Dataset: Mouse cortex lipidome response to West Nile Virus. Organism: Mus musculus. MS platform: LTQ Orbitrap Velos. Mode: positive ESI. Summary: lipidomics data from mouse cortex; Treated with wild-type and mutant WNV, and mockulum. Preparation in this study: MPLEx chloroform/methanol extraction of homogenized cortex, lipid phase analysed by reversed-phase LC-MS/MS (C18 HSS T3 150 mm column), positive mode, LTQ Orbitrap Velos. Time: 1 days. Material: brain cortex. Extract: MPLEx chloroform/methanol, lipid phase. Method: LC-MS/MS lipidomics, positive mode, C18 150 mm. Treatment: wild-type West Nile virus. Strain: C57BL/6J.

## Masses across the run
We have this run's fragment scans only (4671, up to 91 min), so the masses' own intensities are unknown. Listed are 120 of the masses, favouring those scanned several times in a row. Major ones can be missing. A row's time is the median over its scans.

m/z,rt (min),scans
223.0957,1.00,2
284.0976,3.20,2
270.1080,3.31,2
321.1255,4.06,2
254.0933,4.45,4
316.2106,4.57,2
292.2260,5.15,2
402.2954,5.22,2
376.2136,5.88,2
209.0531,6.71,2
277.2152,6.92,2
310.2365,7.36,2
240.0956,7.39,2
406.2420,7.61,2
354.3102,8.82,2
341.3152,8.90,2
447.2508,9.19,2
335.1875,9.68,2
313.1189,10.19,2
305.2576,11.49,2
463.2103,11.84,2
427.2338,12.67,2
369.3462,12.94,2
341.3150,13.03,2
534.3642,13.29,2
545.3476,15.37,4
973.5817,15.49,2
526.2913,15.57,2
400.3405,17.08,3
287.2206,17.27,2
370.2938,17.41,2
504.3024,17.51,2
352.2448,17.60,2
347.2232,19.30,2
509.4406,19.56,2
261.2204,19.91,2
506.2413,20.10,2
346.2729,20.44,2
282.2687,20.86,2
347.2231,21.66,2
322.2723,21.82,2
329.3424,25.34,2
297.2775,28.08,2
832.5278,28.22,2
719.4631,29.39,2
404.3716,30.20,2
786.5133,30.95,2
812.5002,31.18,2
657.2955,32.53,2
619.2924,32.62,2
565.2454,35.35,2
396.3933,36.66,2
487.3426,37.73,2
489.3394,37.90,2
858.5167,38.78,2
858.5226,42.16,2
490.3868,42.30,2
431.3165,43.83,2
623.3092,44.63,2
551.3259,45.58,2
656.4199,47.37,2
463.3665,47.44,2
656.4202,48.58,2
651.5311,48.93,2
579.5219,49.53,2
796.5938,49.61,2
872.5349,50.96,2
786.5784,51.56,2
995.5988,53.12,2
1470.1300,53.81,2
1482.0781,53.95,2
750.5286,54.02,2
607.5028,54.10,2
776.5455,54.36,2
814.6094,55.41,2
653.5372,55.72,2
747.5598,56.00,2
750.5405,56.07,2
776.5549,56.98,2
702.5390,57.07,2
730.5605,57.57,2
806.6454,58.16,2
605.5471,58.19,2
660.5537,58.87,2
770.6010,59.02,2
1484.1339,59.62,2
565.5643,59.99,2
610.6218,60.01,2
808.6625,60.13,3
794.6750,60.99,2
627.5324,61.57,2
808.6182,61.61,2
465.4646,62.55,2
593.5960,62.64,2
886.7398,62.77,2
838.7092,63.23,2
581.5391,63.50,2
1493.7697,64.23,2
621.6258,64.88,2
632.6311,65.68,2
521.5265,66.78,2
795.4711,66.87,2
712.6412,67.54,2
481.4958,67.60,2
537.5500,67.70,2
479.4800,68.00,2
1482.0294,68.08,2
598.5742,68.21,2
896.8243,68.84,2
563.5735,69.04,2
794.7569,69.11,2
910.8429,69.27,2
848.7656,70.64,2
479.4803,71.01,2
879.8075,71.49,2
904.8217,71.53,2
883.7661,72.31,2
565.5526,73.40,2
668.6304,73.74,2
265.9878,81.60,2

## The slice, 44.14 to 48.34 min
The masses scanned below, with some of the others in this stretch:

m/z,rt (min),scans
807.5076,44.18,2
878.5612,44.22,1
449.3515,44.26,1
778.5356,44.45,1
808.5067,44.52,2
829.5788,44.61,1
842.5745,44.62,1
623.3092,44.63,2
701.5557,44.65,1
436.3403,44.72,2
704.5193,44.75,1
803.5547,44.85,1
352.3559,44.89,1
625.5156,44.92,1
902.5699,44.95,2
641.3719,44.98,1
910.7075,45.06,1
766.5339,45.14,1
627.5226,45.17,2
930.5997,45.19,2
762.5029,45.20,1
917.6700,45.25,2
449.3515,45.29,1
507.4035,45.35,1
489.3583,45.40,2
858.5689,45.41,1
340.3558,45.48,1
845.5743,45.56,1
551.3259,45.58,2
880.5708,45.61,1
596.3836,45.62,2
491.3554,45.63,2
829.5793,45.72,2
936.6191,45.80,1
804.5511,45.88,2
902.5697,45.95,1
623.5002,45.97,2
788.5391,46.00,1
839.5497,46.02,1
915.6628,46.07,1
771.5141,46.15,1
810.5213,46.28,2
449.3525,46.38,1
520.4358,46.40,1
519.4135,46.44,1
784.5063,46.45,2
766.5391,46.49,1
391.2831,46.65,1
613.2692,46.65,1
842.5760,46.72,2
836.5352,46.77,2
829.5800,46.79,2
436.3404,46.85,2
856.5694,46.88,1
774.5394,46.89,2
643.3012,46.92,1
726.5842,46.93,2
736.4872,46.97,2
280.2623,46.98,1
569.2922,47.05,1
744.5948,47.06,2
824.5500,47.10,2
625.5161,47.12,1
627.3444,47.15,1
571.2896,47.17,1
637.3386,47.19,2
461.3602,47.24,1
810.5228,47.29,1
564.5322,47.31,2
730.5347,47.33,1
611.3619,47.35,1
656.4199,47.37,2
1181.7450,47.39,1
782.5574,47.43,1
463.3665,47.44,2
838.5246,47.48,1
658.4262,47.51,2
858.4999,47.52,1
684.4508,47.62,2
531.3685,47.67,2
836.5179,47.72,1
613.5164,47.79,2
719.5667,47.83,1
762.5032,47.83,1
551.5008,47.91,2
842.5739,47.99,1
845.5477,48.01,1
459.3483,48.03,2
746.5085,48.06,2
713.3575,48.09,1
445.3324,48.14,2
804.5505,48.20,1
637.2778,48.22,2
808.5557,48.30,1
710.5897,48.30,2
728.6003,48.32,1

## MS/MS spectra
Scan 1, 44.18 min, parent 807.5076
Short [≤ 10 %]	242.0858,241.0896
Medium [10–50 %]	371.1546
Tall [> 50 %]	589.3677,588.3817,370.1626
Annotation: Tentative composition C48H69N3NaO6+. What was isolated is the M+1 isotope of that ion. (p = 0.60)

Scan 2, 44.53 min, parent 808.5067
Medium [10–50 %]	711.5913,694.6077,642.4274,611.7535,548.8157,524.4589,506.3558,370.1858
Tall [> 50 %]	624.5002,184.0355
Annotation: Likely formula C44H74NO10P ([M+H]+, ion C44H75NO10P+). A better scan would help confirm this. (p = 0.91).
Peaks:
  184.0355 C8H8O5+•
  370.1858 C18H28NO7+
  642.4274 C38H61NO5P+

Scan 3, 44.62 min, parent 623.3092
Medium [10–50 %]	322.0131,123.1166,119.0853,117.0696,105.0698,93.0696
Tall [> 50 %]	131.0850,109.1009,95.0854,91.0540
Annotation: By mass alone: 131.0850 C10H11+, 123.1166 C9H15+, 119.0853 C9H11+, 117.0696 C9H9+, 109.1009 C8H13+, 105.0698 C8H9+, 95.0854 C7H11+, 93.0696 C7H9+, 91.0540 C7H7+. Commonly read as 91.0540 (benzyl or tropylium), though other structures fit. Formula candidates: C38H43N2O6+, score 0.15. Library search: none.

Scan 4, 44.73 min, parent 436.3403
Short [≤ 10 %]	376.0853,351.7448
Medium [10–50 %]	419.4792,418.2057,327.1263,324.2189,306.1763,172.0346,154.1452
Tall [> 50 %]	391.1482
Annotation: Tentative composition C26H46NO4+. A better scan would help confirm this. Much of the strong signal is not assigned to this ion.

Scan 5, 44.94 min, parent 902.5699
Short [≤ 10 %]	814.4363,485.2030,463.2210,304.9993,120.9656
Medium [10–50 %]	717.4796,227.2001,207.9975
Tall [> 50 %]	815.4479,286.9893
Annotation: Likely the lipid PI 38:5 (C47H81O13P, [M+NH4]+). Another ion of the same compound would help confirm this. (p = 0.86).
Peaks:
  227.2001 C14H27O2+

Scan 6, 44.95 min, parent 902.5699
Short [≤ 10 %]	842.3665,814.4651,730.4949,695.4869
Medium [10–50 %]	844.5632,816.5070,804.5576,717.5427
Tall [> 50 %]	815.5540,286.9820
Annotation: Composition C47H85NO13P+; not identified further. Another ion of the same compound would help confirm this. (p = 0.90).
Peaks:
  717.5427 C40H78O8P+

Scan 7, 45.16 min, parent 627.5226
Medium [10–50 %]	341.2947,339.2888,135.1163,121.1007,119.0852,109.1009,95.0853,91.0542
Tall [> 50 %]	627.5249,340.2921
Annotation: By mass alone: 135.1163 C10H15+, 121.1007 C9H13+, 119.0852 C9H11+, 109.1009 C8H13+, 95.0853 C7H11+, 91.0542 C7H7+. Commonly read as 91.0542 (benzyl or tropylium), though other structures fit. Formula: undetermined. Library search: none.

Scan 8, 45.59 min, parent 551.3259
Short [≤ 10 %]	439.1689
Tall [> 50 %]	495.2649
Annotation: Likely formula C34H47O4P ([M+H]+, ion C34H48O4P+). A better scan would help confirm this. (p = 0.84).
Chance of each structure for C34H47O4P [M+H]+:
  bis(2,4-ditert-butylphenyl) phenyl phosphate, CC(C)(C)c1ccc(OP(=O)(Oc2ccccc2)Oc2ccc(C(C)(C)C)cc2C(C)(C)C)c(C(C)(C)C)c1: 0.44
  other: 0.56
Peaks:
  495.2649 C30H40O4P+ (C4H8 lost)

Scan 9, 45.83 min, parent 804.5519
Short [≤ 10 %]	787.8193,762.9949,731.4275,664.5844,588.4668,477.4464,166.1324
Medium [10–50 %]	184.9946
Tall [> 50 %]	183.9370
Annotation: Tentative composition C46H79NO8P+. A better scan would help confirm this. Much of the strong signal is not assigned to this ion.

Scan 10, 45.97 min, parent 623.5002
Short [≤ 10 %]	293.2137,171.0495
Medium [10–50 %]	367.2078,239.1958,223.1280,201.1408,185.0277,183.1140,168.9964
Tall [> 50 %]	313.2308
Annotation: Composition C41H67O4+; not identified further. A better scan would help confirm this. Much of the strong signal is not assigned to this ion.

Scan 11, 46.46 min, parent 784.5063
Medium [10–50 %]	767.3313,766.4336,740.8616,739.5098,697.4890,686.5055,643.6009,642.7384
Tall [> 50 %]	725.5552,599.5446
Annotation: Composition C42H75NO10P+; not identified further. A better scan would help confirm this.

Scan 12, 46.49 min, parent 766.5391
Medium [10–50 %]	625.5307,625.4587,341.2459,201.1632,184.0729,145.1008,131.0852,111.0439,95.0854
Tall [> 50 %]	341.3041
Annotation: Tentative: PE 38:5 (C43H76NO8P, [M+H]+).
Peaks:
  95.0854 C7H11+
  131.0852 C10H11+
  145.1008 C11H13+
  184.0729 C5H15NO4P+
  201.1632 C15H21+
  341.3041 C21H41O3+

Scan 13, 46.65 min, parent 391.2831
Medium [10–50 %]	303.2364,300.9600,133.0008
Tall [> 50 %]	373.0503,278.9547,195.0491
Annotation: Tentative composition C24H39O4+. A better scan would help confirm this.

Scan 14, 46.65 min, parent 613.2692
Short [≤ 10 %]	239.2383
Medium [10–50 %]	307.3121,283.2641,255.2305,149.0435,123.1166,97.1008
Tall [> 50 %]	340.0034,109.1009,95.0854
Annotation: By mass alone: 123.1166 C9H15+, 109.1009 C8H13+, 97.1008 C7H13+, 95.0854 C7H11+. Formula: undetermined. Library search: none.

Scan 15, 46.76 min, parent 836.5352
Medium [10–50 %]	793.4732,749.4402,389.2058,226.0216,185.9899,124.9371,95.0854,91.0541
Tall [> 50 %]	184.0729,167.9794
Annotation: Composition C46H79NO10P+; not identified further. A better scan would help confirm this.

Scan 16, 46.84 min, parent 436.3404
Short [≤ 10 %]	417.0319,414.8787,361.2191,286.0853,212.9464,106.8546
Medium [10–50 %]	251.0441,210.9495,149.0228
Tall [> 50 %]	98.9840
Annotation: Tentative composition C26H46NO4+. Much of the strong signal is not assigned to this ion.

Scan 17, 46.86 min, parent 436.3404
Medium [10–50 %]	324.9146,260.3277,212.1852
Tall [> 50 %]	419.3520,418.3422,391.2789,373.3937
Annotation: Tentative composition C26H46NO4+. A better scan would help confirm this. Much of the strong signal is not assigned to this ion.

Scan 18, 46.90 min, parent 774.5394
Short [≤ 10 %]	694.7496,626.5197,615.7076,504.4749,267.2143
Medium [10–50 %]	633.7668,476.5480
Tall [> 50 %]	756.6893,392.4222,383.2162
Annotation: Composition C45H77NO7P+; not identified further. A better scan would help confirm this.

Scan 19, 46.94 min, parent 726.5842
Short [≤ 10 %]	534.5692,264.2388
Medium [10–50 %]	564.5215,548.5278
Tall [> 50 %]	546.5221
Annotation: Tentatively the lipid HexCer 36:2;O2 (C42H79NO8, [M+H]+). (p = 0.56).
Peaks:
  546.5221 C36H68NO2+

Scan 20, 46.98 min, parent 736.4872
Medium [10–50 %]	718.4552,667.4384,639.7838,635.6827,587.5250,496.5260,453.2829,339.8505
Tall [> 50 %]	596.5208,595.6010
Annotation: Composition C41H71NO8P+; not identified further. A better scan would help confirm this.

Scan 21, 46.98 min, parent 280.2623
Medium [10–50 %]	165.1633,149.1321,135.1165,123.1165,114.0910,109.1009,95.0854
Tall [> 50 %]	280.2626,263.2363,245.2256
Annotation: Likely the lipid FA 18:2 amide (C18H33NO, [M+H]+). (p = 0.85).
Peaks:
  95.0854 C7H11+
  109.1009 C8H13+
  114.0910 C6H12NO+
  123.1165 C9H15+
  135.1165 C10H15+
  149.1321 C11H17+
  165.1633 C12H21+
  245.2256 C18H29+ (H2O + NH3 lost)
  263.2363 C18H31O+ (NH3 lost)
  280.2626 C18H34NO+ precursor

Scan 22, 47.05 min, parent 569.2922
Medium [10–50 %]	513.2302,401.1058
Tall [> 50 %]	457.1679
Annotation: Losses from the precursor: C4H8 to 513.2302. Formula candidates: C29H45O11+, score 0.63. The first would be C29H44O11 as [M+H]+. If C29H45O11+: peaks explained: 513.2302 C25H37O11+, 457.1679 C21H29O11+, 401.1058 C17H21O11+. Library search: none.

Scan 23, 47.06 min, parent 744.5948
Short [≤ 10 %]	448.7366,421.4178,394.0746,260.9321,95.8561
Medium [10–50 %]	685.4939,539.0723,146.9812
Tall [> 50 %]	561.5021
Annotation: Tentative composition C42H82NO9+. A better scan would help confirm this. Much of the strong signal is not assigned to this ion.

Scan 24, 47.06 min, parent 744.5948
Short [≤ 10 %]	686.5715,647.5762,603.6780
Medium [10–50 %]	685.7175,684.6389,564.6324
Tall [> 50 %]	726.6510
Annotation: Tentative composition C42H82NO9+. A better scan would help confirm this. Much of the strong signal is not assigned to this ion.

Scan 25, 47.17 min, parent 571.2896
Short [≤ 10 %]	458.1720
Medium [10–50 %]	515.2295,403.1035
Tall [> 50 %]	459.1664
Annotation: Tentatively Belfosdil, CCCCOP(=O)(CC(CCOc1ccccc1)CP(=O)(OCCCC)OCCCC)OCCCC (C27H50O7P2, [M+Na]+). (p = 0.57). Class: Organic phosphonic acids and derivatives.
Chance of each structure for C27H50O7P2 [M+Na]+:
  Belfosdil, CCCCOP(=O)(CC(CCOc1ccccc1)CP(=O)(OCCCC)OCCCC)OCCCC: 0.57
  other: 0.43
Peaks:
  403.1035 C15H26NaO7P2+
  459.1664 C19H34NaO7P2+
  515.2295 C23H42NaO7P2+ (C4H8 lost)

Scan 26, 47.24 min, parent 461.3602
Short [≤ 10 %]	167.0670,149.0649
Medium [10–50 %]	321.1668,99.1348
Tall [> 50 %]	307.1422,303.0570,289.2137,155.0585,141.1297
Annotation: Tentative composition C29H49O4+. Another ion of the same compound would help confirm this. Much of the strong signal is not assigned to this ion.

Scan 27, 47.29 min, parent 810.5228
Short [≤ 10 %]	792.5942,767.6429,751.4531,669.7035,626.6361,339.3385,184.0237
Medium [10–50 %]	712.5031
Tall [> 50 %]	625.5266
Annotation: Likely the lipid PS 38:5 (C44H76NO10P, [M+H]+). (p = 0.74).
Peaks:
  184.0237 C7H6NO5+
  712.5031 C43H71NO5P+
  751.4531 C41H68O10P+ (C3H9N lost)

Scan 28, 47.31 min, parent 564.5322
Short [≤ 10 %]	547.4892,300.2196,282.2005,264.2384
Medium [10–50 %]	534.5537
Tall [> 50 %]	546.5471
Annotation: Likely inorganic or metal-containing ion. (p = 0.80)

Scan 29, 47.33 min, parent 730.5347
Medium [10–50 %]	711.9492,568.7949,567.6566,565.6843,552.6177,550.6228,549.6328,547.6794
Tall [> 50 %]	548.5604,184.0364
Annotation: Tentative composition C40H77NO8P+.

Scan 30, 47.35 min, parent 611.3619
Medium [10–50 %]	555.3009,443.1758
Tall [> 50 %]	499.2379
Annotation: Tentative composition C40H52O3P+. (p = 0.66).
Chance of each structure for C40H51O3P [M+H]+:
  CC(C)(C)c1ccc(OP(Oc2ccc(-c3ccccc3)cc2)Oc2ccc(C(C)(C)C)cc2C(C)(C)C)c(C(C)(C)C)c1 (in silico): 0.10
  other: 0.90
Peaks:
  443.1758 C28H28O3P+
  499.2379 C32H36O3P+
  555.3009 C36H44O3P+ (C4H8 lost)

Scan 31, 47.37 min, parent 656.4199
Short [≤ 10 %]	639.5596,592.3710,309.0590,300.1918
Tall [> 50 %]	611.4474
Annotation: Formula candidates: C33H64NNaO8P+, score 0.09. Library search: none.

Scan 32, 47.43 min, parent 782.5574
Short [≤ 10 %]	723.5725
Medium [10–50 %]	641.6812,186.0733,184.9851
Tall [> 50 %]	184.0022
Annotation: Tentative composition C44H79NO8P+. What was isolated is the M+2 isotope of that ion. (p = 0.50)

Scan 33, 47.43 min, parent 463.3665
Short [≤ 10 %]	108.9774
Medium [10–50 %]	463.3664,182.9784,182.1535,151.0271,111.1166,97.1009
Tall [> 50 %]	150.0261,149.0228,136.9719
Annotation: By mass alone: 111.1166 C8H15+, 97.1009 C7H13+. Formula: undetermined. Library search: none.

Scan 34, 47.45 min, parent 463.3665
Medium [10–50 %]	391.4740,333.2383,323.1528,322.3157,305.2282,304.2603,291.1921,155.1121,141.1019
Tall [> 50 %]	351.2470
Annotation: By mass alone: 141.1019 C7H13N2O+. Formula: undetermined. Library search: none.

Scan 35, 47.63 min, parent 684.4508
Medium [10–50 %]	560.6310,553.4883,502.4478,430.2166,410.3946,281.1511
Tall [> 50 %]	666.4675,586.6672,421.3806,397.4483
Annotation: Likely siloxane background ion. A better scan would help confirm this. (p = 0.93)

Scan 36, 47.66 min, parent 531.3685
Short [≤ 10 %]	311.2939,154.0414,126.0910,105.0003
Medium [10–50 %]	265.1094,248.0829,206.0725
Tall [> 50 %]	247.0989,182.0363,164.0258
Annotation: By mass alone: 126.0910 C7H12NO+. Formula candidates: C32H52ClN2O2+, score 0.13. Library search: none.

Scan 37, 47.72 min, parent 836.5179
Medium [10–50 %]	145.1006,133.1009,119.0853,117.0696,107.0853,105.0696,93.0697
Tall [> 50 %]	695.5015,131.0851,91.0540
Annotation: Composition C49H75NO8P+; not identified further. (p = 1.00). Class: Glycerophospholipids.
Peaks:
  91.0540 C7H7+
  93.0697 C7H9+
  105.0696 C8H9+
  107.0853 C8H11+
  117.0696 C9H9+
  119.0853 C9H11+
  131.0851 C10H11+
  133.1009 C10H13+
  145.1006 C11H13+
  695.5015 C47H67O4+

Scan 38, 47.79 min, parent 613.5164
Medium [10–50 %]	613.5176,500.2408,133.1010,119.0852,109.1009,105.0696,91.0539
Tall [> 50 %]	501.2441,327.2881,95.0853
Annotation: Tentative composition C40H69O4+.
Peaks:
  91.0539 C7H7+
  95.0853 C7H11+
  105.0696 C8H9+
  109.1009 C8H13+
  119.0852 C9H11+
  133.1010 C10H13+
  327.2881 C20H39O3+
  613.5176 C40H69O4+ precursor

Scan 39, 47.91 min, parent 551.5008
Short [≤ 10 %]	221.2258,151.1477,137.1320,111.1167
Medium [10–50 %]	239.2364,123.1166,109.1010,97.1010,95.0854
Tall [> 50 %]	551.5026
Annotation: Composition C35H67O4+; not identified further. (p = 1.00).
Peaks:
  95.0854 C7H11+
  97.1010 C7H13+
  109.1010 C8H13+
  111.1167 C8H15+
  123.1166 C9H15+
  137.1320 C10H17+
  151.1477 C11H19+
  221.2258 C16H29+
  239.2364 C16H31O+
  551.5026 C35H67O4+ precursor

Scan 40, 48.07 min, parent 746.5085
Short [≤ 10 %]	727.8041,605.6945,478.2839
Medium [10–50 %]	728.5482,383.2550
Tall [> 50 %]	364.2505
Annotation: Tentative composition C43H73NO7P+. (p = 0.61).
Peaks:
  383.2550 C18H40O6P+

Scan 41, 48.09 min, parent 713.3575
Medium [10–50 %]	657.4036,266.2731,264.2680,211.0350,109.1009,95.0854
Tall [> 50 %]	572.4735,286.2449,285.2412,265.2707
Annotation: By mass alone: 109.1009 C8H13+, 95.0854 C7H11+. Formula: undetermined. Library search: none.

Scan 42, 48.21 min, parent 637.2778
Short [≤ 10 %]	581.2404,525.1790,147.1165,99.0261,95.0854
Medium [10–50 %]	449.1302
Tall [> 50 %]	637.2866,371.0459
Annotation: By mass alone: 147.1165 C11H15+. Formula candidates: C27H45N2O15+, score 0.20. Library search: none.

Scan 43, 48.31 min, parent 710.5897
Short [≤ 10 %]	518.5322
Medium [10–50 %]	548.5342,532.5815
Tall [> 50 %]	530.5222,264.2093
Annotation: Composition C42H80NO7+; not identified further. A better scan would help confirm this.

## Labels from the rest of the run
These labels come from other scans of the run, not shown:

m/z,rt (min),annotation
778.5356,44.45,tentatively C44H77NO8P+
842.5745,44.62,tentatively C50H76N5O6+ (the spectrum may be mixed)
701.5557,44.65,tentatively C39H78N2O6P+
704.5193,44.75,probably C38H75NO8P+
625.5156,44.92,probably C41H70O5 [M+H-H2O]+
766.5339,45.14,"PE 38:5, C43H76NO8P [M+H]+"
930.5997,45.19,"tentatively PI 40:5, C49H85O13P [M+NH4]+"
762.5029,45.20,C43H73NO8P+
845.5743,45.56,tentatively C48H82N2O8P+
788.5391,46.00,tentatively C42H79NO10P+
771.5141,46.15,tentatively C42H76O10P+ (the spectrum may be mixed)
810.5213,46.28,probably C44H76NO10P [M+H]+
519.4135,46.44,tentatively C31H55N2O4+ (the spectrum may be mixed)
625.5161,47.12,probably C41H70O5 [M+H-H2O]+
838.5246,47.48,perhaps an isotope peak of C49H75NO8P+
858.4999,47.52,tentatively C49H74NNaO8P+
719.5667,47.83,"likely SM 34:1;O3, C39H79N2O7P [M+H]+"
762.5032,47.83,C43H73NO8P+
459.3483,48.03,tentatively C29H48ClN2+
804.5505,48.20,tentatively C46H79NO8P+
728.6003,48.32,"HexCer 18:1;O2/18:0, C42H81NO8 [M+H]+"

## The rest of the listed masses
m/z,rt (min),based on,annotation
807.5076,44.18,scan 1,perhaps an isotope peak of C48H69N3NaO6+
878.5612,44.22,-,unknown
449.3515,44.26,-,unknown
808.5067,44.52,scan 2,probably C44H74NO10P [M+H]+
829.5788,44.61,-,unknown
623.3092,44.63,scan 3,unknown
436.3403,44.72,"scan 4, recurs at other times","tentatively C26H46NO4+ (the spectrum may be mixed) (perhaps background, or a peak's tail)"
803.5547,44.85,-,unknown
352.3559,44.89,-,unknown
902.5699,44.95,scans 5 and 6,"likely PI 38:5, C47H81O13P [M+NH4]+"
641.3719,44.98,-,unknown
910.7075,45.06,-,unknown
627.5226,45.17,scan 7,unknown
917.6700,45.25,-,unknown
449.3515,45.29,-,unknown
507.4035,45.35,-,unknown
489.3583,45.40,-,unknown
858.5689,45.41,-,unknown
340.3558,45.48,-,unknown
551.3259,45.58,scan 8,probably C34H47O4P [M+H]+
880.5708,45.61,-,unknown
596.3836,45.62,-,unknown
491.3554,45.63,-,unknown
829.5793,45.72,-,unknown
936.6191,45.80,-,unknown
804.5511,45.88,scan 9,tentatively C46H79NO8P+ (the spectrum may be mixed)
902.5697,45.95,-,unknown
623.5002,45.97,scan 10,probably C41H67O4+ (the spectrum may be mixed)
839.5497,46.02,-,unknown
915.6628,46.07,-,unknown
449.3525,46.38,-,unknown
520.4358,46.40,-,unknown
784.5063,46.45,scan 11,probably C42H75NO10P+
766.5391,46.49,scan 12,"tentatively PE 38:5 or an isomer, C43H76NO8P [M+H]+"
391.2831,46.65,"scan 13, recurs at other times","tentatively C24H39O4+ (perhaps background, or a peak's tail)"
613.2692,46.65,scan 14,unknown
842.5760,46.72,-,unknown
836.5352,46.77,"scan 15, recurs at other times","probably C46H79NO10P+ (perhaps background, or a peak's tail)"
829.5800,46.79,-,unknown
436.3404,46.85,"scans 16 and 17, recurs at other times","tentatively C26H46NO4+ (the spectrum may be mixed) (perhaps background, or a peak's tail)"
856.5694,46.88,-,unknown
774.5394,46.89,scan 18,probably C45H77NO7P+
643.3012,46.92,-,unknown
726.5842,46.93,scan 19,"tentatively HexCer 36:2;O2, C42H79NO8 [M+H]+"
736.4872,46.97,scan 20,probably C41H71NO8P+
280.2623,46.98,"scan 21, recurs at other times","likely FA 18:2 amide, C18H33NO [M+H]+ (perhaps background, or a peak's tail)"
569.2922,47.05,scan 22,unknown
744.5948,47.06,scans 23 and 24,tentatively C42H82NO9+ (the spectrum may be mixed)
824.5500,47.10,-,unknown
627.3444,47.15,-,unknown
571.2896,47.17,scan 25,"tentatively Belfosdil, C27H50O7P2 [M+Na]+"
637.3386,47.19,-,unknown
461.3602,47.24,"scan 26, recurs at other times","tentatively C29H49O4+ (the spectrum may be mixed) (perhaps background, or a peak's tail)"
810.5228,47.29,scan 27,"likely PS 38:5, C44H76NO10P [M+H]+"
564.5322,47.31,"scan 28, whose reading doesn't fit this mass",unknown
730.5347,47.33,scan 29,tentatively C40H77NO8P+
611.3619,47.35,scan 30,tentatively C40H52O3P+
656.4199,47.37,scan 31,unknown
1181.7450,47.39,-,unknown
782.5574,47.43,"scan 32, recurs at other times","perhaps an isotope peak of C44H79NO8P+ (perhaps background, or a peak's tail)"
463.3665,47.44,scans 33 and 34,unknown
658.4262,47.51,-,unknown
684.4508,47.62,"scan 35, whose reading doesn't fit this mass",unknown
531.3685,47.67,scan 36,unknown
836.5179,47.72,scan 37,C49H75NO8P+
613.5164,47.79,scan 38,tentatively C40H69O4+
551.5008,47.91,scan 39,C35H67O4+
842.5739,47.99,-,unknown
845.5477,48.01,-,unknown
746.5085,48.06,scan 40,tentatively C43H73NO7P+
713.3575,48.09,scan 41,unknown
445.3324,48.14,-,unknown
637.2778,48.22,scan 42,unknown
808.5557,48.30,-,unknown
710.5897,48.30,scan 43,probably C42H80NO7+